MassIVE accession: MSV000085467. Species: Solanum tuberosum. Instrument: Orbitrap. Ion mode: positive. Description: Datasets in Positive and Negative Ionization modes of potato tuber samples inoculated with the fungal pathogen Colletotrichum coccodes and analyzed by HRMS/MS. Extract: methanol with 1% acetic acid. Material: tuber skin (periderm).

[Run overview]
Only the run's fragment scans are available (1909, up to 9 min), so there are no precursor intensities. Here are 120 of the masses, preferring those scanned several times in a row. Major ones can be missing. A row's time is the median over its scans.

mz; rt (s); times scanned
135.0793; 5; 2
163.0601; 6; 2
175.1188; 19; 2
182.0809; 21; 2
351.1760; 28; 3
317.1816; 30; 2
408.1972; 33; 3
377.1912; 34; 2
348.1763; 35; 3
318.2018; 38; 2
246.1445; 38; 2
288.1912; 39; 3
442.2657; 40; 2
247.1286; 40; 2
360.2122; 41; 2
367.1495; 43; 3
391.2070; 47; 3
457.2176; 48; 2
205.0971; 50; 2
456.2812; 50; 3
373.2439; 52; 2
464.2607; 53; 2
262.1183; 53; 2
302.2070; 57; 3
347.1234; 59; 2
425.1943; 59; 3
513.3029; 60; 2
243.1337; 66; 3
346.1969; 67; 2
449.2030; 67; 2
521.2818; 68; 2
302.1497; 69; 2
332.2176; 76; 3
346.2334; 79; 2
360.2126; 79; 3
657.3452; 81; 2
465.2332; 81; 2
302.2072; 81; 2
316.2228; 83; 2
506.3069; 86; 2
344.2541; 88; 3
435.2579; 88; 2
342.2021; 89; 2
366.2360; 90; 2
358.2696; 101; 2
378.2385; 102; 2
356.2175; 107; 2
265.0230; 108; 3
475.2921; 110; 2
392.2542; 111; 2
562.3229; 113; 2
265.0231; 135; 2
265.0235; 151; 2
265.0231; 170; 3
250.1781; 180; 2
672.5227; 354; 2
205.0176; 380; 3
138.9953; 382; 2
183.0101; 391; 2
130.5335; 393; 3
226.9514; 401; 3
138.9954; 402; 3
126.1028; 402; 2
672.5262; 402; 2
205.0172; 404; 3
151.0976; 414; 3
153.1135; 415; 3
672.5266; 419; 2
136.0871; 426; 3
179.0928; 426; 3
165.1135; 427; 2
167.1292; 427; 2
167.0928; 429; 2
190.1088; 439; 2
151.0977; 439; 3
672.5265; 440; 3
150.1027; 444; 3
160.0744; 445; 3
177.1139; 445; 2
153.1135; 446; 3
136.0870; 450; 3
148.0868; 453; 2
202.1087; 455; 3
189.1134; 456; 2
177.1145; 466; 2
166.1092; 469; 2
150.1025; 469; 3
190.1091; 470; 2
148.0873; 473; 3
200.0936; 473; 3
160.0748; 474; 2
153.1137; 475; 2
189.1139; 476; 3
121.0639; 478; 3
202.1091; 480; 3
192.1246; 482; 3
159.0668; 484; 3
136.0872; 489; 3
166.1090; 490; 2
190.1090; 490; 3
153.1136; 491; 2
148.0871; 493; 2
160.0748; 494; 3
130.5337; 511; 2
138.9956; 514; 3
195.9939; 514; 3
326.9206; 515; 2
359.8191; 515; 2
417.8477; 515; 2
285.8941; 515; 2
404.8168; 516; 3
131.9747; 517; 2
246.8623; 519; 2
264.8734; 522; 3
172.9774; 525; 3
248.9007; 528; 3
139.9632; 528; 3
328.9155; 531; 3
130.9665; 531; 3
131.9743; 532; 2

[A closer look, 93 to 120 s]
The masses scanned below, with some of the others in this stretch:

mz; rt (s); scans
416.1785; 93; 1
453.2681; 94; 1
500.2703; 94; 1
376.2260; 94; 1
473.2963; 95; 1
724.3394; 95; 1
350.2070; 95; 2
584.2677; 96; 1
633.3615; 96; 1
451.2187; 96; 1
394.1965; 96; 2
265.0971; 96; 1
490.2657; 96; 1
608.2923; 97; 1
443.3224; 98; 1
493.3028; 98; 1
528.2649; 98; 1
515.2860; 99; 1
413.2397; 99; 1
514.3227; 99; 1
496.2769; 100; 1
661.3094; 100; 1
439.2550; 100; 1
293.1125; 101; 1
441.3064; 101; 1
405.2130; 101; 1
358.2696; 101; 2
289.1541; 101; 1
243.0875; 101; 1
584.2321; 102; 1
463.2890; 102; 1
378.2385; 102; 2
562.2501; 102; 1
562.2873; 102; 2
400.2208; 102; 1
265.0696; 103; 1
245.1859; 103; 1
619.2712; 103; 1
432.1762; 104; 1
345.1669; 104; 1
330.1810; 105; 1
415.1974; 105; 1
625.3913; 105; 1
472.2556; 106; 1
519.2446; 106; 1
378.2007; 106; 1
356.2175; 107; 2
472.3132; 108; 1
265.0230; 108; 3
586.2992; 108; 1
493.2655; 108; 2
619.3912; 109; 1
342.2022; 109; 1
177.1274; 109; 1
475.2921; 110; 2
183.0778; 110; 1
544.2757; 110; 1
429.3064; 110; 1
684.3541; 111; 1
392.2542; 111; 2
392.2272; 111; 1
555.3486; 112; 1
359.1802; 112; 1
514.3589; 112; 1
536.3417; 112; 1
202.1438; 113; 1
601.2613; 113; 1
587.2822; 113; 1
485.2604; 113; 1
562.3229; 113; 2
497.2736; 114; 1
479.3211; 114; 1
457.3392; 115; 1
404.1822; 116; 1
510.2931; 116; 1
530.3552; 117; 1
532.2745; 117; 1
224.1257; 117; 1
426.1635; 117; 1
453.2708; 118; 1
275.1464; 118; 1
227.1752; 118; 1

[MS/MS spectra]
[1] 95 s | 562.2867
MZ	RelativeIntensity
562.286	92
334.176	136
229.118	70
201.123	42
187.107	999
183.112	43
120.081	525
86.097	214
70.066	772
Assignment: Peaks explained: 187.107 C8H15N2O3+, 70.066 C4H8N+. C27H40N5O8+; most likely C27H39N5O8 as [M+H]+. No structure assigned.

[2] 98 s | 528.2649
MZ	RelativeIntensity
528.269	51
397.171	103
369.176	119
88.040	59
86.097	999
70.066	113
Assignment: By mass alone: 88.040 C3H6NO2+, 86.097 C5H12N+. Commonly read as 86.097 (leucine or isoleucine immonium), though other structures fit.

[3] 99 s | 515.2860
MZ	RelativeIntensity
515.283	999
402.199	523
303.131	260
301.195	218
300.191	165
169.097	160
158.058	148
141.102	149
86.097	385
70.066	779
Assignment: C25H40N4NaO6+; most likely C25H40N4O6 as [M+Na]+. No structure assigned. Another ion of the same compound would help confirm this.

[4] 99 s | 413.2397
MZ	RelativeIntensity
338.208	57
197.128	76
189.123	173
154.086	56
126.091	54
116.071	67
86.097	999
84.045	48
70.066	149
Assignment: Ion formula probably C19H33N4O6+. Another ion of the same compound would help confirm this.

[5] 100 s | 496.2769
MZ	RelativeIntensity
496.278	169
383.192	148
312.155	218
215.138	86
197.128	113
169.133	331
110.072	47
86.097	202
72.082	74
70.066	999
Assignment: Ion formula probably C23H38N5O7+. Another ion of the same compound would help confirm this.

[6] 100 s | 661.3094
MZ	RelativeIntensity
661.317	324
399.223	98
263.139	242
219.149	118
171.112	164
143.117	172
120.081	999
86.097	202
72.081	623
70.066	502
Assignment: By mass alone: 120.081 C8H10N+, 86.097 C5H12N+. Commonly read as 120.081 (phenylalanine immonium), 86.097 (leucine or isoleucine immonium), though other structures fit.

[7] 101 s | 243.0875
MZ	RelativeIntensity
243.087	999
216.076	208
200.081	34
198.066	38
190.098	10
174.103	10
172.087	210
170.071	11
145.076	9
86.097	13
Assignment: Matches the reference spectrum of lumichrome. Formula C12H10N4O2, ion [M+H]+, structure c12nc3cc(C)c(C)cc3nc1nc(O)nc2O.

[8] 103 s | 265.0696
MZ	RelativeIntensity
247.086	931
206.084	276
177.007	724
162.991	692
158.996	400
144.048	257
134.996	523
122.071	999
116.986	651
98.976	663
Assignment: Comes out with scan 7, and the two masses fit one molecule, C12H10N4O2, as [M+H]+ there and [M+Na]+ here. That would make the ion C12H10N4NaO2+.

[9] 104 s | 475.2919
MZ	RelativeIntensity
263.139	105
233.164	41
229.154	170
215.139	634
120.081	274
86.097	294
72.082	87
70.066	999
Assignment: C25H39N4O5+; most likely C25H38N4O5 as [M+H]+. No structure assigned. Likely class: Polypeptides.
Structure candidates for C25H38N4O5 [M+H]+, most likely first:
- CCC(C)C(N)C(=O)NC(Cc1ccccc1)C(=O)N1CCCC1C(=O)NC(C(=O)O)C(C)C (in silico): 14%
- CCC(C)C(NC(=O)C(N)Cc1ccccc1)C(=O)N1CCCC1C(=O)NC(C(=O)O)C(C)C (in silico): 5%
- not listed: 81%

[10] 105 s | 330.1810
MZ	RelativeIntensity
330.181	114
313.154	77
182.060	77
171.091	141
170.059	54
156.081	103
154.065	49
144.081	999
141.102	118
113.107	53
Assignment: C18H24N3O3+; most likely C18H23N3O3 as [M+H]+. No structure assigned. Likely class: Carboxylic acids and derivatives.
Structure candidates for C18H23N3O3 [M+H]+, most likely first:
- CC(C)CC(NC(=O)C1Cc2c([nH]c3ccccc23)CN1)C(=O)O (in silico): 10%
- CCC(C)C(NC(=O)C1Cc2c([nH]c3ccccc23)CN1)C(=O)O (in silico): 3%
- not listed: 87%

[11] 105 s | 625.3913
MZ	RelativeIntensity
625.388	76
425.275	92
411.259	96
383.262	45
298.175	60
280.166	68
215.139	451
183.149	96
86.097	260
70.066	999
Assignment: C30H53N6O8+; most likely C30H52N6O8 as [M+H]+. No structure assigned.

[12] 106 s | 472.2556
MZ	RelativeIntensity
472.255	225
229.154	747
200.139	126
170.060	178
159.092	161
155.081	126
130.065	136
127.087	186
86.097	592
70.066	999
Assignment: By mass alone: 159.092 C10H11N2+, 155.081 C7H11N2O2+, 130.065 C9H8N+, 127.087 C6H11N2O+, 86.097 C5H12N+. Commonly read as 159.092 (tryptophan immonium), 86.097 (leucine or isoleucine immonium), though other structures fit.

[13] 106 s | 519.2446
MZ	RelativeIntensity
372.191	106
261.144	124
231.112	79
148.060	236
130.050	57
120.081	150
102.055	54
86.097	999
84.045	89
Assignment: C25H35N4O8+; most likely C25H34N4O8 as [M+H]+. No structure assigned.
Structure candidates for C25H34N4O8 [M+H]+, most likely first:
- CC(C)CC(NC(=O)C(Cc1ccccc1)NC(=O)C1CCC(=O)N1)C(=O)NC(CCC(=O)O)C(=O)O (in silico): 13%
- not listed: 87%

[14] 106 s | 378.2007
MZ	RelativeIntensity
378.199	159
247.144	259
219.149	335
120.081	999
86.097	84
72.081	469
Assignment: Ion formula probably C17H29N3NaO5+. Another ion of the same compound would help confirm this.

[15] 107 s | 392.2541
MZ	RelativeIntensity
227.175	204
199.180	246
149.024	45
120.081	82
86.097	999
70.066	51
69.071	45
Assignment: Tentatively Leu-Leu-Phe, CC(C)CC(N)C(=O)NC(CC(C)C)C(=O)NC(Cc1ccccc1)C(=O)O or a related isomer (C21H33N3O4, [M+H]+).
Structure candidates for C21H33N3O4 [M+H]+, most likely first:
- Leu-Leu-Phe, CC(C)CC(N)C(=O)NC(CC(C)C)C(=O)NC(Cc1ccccc1)C(=O)O: 21%
- Ile-Leu-Phe, CCC(C)C(N)C(=O)NC(CC(C)C)C(=O)NC(Cc1ccccc1)C(=O)O: 5%
- Leu-Ile-Phe, CCC(C)C(NC(=O)C(N)CC(C)C)C(=O)NC(Cc1ccccc1)C(=O)O: 5%
- Ile-Ile-Phe, CCC(C)C(N)C(=O)NC(C(=O)NC(Cc1ccccc1)C(=O)O)C(C)CC: 4%
- not listed: 65%

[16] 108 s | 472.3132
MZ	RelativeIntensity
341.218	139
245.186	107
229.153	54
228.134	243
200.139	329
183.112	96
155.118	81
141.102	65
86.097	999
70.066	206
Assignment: Peaks explained: 200.139 C9H18N3O2+, 86.097 C5H12N+. C22H42N5O6+; most likely C22H41N5O6 as [M+H]+. No structure assigned.

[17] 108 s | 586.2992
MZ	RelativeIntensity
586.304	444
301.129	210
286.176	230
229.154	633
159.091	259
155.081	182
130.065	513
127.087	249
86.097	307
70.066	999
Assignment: C28H40N7O7+; most likely C28H39N7O7 as [M+H]+. No structure assigned.

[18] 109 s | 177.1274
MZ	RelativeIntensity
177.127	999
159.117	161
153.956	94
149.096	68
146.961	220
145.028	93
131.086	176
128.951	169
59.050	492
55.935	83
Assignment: Ion formula C12H17O+; adduct and structure open.

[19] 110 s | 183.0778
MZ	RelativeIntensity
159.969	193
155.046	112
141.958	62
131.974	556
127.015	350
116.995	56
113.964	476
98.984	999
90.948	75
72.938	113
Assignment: C6H15O4P, seen as [M+H]+; assigned to Triethyl phosphate, CCOP(=O)(OCC)OCC.
Structure candidates for C6H15O4P [M+H]+, most likely first:
- Triethyl phosphate, CCOP(=O)(OCC)OCC: 95%
- not listed: 5%

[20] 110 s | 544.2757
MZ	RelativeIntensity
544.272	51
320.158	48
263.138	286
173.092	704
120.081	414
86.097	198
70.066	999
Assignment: Ion formula C27H38N5O7+; adduct and structure open. Another ion of the same compound would help confirm this.

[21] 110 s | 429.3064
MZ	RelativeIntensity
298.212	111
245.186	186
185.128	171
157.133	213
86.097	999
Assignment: Fragment formulas: 245.186 C12H25N2O3+, 157.133 C8H17N2O+, 86.097 C5H12N+. C21H41N4O5+; most likely C21H40N4O5 as [M+H]+. No structure assigned.

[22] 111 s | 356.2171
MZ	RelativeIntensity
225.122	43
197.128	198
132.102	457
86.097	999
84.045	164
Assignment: Ion formula C17H30N3O5+; adduct and structure open.

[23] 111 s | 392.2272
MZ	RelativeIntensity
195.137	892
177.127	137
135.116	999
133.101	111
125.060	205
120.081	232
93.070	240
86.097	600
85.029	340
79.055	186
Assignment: Ion formula C18H34NO8+; adduct and structure open.

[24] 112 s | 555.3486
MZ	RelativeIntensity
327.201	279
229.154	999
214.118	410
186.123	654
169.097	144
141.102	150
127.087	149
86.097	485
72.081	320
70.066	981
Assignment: C26H47N6O7+; most likely C26H46N6O7 as [M+H]+. No structure assigned.

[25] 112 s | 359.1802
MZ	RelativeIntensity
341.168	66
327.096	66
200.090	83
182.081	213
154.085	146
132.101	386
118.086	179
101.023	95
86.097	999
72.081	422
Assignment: Peaks explained: 132.101 C6H14NO2+, 86.097 C5H12N+, 72.081 C4H10N+. C16H27N2O7+; most likely C16H26N2O7 as [M+H]+. No structure assigned.

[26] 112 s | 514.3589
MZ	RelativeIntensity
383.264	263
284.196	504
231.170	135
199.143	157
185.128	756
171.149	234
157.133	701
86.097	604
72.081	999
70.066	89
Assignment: Peaks explained: 199.143 C10H19N2O2+, 185.128 C9H17N2O2+, 171.149 C9H19N2O+, 157.133 C8H17N2O+, 86.097 C5H12N+, 72.081 C4H10N+. C25H48N5O6+; most likely C25H47N5O6 as [M+H]+. No structure assigned.

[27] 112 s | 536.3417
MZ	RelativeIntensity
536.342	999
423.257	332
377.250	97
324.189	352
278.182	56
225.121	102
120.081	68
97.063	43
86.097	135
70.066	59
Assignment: Comes out with scan 26, and the two masses fit one molecule, C25H47N5O6, as [M+H]+ there and [M+Na]+ here. The ion is then C25H47N5NaO6+.

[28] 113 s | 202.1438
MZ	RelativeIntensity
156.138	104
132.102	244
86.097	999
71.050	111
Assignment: C10H20NO3+; most likely C10H19NO3 as [M+H]+. No structure assigned.

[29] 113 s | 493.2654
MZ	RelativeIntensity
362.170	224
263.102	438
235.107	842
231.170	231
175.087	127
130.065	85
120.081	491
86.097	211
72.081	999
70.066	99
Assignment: Peaks explained: 263.102 C13H15N2O4+, 235.107 C12H15N2O3+, 231.170 C11H23N2O3+, 120.081 C8H10N+, 86.097 C5H12N+, 72.081 C4H10N+. C24H37N4O7+; most likely C24H36N4O7 as [M+H]+. No structure assigned.

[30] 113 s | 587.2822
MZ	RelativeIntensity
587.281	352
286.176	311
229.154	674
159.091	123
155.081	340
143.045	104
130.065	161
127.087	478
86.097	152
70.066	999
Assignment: Peaks explained: 229.154 C11H21N2O3+, 70.066 C4H8N+. Ion formula C28H39N6O8+; adduct and structure open.

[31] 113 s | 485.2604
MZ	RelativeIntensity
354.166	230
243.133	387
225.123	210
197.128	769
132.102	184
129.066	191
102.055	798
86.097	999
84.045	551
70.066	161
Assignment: Peaks explained: 197.128 C10H17N2O2+, 102.055 C4H8NO2+, 86.097 C5H12N+, 84.045 C4H6NO+. C22H37N4O8+; most likely C22H36N4O8 as [M+H]+. No structure assigned.

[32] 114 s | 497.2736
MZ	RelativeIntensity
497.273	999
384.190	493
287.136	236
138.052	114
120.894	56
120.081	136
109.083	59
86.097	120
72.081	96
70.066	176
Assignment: Elutes with scan 9, and together they fit one molecule, C25H38N4O5, as [M+H]+ there and [M+Na]+ here. So this ion is probably C25H38N4NaO5+.
Structure candidates for C25H38N4O5 [M+Na]+, most likely first:
- CCC(C)C(NC(=O)C1CCCN1C(=O)C(Cc1ccccc1)NC(=O)C(N)C(C)C)C(=O)O (in silico): 7%
- CC(C)CC(NC(=O)C1CCCN1C(=O)C(Cc1ccccc1)NC(=O)C(N)C(C)C)C(=O)O (in silico): 6%
- not listed: 87%

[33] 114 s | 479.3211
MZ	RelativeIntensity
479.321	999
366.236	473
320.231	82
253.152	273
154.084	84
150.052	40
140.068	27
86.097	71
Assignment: C23H44N4NaO5+; most likely C23H44N4O5 as [M+Na]+. No structure assigned. Another ion of the same compound would help confirm this.

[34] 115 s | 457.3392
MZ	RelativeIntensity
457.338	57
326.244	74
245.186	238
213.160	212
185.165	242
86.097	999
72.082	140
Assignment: Comes out with scan 33, and together they fit one molecule, C23H44N4O5, as [M+Na]+ there and [M+H]+ here. The ion is then C23H45N4O5+.

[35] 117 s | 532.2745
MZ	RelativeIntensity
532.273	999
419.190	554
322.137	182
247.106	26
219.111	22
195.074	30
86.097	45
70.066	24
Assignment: C24H39N5NaO7+; most likely C24H39N5O7 as [M+Na]+. No structure assigned. Likely class: Polypeptides. Another ion of the same compound would help confirm this.

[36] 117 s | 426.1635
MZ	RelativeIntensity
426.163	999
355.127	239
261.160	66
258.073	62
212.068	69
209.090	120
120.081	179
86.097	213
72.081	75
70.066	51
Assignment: By mass alone: 120.081 C8H10N+, 86.097 C5H12N+. Commonly read as 120.081 (phenylalanine immonium), 86.097 (leucine or isoleucine immonium), though other structures fit. Candidate ion formulas, none certain: C20H25N3NaO6+ 0.21.

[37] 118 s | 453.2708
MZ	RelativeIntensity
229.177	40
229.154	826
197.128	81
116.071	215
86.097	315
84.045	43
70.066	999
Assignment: Ion formula C22H37N4O6+; adduct and structure open.

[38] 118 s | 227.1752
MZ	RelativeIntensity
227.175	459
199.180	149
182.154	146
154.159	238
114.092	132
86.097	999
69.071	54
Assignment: Ion formula C12H23N2O2+; adduct and structure open. Likely class: Carboxylic acids and derivatives.

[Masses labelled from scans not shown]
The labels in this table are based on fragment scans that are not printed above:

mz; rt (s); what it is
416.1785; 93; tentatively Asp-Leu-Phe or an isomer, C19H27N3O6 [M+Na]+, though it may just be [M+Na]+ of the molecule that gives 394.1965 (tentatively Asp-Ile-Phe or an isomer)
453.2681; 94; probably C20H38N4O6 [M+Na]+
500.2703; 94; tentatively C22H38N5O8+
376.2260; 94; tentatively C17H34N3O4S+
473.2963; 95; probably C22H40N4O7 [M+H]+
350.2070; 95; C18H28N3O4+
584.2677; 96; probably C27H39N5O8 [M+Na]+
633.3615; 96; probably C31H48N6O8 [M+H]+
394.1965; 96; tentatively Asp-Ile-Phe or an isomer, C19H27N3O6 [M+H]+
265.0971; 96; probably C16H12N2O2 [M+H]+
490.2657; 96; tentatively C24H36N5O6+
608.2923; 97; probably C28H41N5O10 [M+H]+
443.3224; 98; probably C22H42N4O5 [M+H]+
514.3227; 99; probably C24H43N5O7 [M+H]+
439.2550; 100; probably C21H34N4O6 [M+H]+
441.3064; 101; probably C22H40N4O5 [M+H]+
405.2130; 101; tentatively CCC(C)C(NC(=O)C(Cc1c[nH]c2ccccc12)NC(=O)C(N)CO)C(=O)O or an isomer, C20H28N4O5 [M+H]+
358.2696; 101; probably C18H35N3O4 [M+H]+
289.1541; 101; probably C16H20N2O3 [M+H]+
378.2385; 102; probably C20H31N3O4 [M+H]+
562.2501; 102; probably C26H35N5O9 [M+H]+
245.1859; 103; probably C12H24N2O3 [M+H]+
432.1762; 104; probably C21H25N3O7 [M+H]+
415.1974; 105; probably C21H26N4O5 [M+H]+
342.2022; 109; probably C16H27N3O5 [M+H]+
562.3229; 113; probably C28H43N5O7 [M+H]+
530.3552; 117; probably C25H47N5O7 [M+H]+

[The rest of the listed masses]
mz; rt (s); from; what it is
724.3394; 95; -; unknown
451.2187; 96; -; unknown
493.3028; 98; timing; probably [M+H]+ of the molecule that gives 515.2860 (C25H40N4O6)
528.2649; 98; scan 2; unknown
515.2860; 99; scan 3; probably C25H40N4O6 [M+Na]+
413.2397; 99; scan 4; tentatively C19H33N4O6+
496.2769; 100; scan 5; tentatively C23H38N5O7+
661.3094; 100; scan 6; unknown
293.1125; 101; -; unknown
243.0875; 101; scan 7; putatively lumichrome, C12H10N4O2 [M+H]+
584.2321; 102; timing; probably [M+Na]+ of the molecule that gives 562.2501 (C26H35N5O9)
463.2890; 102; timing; probably [M+Na]+ of the molecule that gives 441.3064 (C22H40N4O5)
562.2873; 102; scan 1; probably C27H39N5O8 [M+H]+
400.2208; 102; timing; probably [M+Na]+ of the molecule that gives 378.2385 (C20H31N3O4)
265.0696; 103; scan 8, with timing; probably [M+Na]+ of the molecule that gives 243.0875 (putatively lumichrome)
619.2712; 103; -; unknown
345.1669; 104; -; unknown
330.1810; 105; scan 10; probably C18H23N3O3 [M+H]+
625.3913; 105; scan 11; probably C30H52N6O8 [M+H]+
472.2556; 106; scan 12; unknown
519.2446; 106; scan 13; probably C25H34N4O8 [M+H]+
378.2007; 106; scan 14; tentatively C17H29N3NaO5+
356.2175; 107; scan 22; C17H30N3O5+
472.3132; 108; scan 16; probably C22H41N5O6 [M+H]+
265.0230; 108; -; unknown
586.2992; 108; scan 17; probably C28H39N7O7 [M+H]+
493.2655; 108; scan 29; probably C24H36N4O7 [M+H]+
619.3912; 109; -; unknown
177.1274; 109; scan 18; C12H17O+
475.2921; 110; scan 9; probably C25H38N4O5 [M+H]+
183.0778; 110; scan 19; Triethyl phosphate, C6H15O4P [M+H]+, usually a lab contaminant
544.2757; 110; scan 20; probably C27H38N5O7+
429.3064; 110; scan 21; probably C21H40N4O5 [M+H]+
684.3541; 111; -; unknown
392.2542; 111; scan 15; tentatively Leu-Leu-Phe or an isomer, C21H33N3O4 [M+H]+
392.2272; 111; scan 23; C18H34NO8+
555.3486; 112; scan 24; probably C26H46N6O7 [M+H]+
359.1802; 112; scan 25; probably C16H26N2O7 [M+H]+
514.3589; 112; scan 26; probably C25H47N5O6 [M+H]+
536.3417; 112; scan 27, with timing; probably [M+Na]+ of the molecule that gives 514.3589 (C25H47N5O6)
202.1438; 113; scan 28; probably C10H19NO3 [M+H]+
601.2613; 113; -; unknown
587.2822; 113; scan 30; C28H39N6O8+
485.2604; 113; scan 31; probably C22H36N4O8 [M+H]+
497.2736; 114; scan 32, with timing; probably [M+Na]+ of the molecule that gives 475.2921 (C25H38N4O5)
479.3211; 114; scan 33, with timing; probably [M+Na]+ of the molecule that gives 457.3392 (C23H44N4O5)
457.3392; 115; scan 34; probably C23H44N4O5 [M+H]+
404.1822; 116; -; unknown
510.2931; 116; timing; probably [M+H]+ of the molecule that gives 532.2745 (C24H39N5O7)
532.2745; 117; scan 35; probably C24H39N5O7 [M+Na]+
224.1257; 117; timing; probably [M+Na]+ of the molecule that gives 202.1438 (C10H19NO3)
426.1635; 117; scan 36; unknown
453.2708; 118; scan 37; C22H37N4O6+
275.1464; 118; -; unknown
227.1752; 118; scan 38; C12H23N2O2+

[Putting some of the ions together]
- At 99 s, 2 masses probably come from one molecule, C25H40N4O6: 515.2860 [M+Na]+ and 493.3028 [M+H]+.
- At 101 s, 2 masses probably come from one molecule, C22H40N4O5: 441.3064 [M+H]+ and 463.2890 [M+Na]+.
- At 101 s, 2 masses probably come from one molecule, putatively lumichrome (C12H10N4O2): 243.0875 [M+H]+ and 265.0696 [M+Na]+.
- At 102 s, 2 masses probably come from one molecule, C20H31N3O4: 378.2385 [M+H]+ and 400.2208 [M+Na]+.
- At 102 s, 2 masses probably come from one molecule, C26H35N5O9: 562.2501 [M+H]+ and 584.2321 [M+Na]+.
- At 110 s, 2 masses probably come from one molecule, C25H38N4O5: 475.2921 [M+H]+ and 497.2736 [M+Na]+.
- At 112 s, 2 masses probably come from one molecule, C25H47N5O6: 514.3589 [M+H]+ and 536.3417 [M+Na]+.
- At 113 s, 2 masses probably come from one molecule, C10H19NO3: 202.1438 [M+H]+ and 224.1257 [M+Na]+.
- At 115 s, 2 masses probably come from one molecule, C23H44N4O5: 457.3392 [M+H]+ and 479.3211 [M+Na]+.
- At 117 s, 2 masses probably come from one molecule, C24H39N5O7: 532.2745 [M+Na]+ and 510.2931 [M+H]+.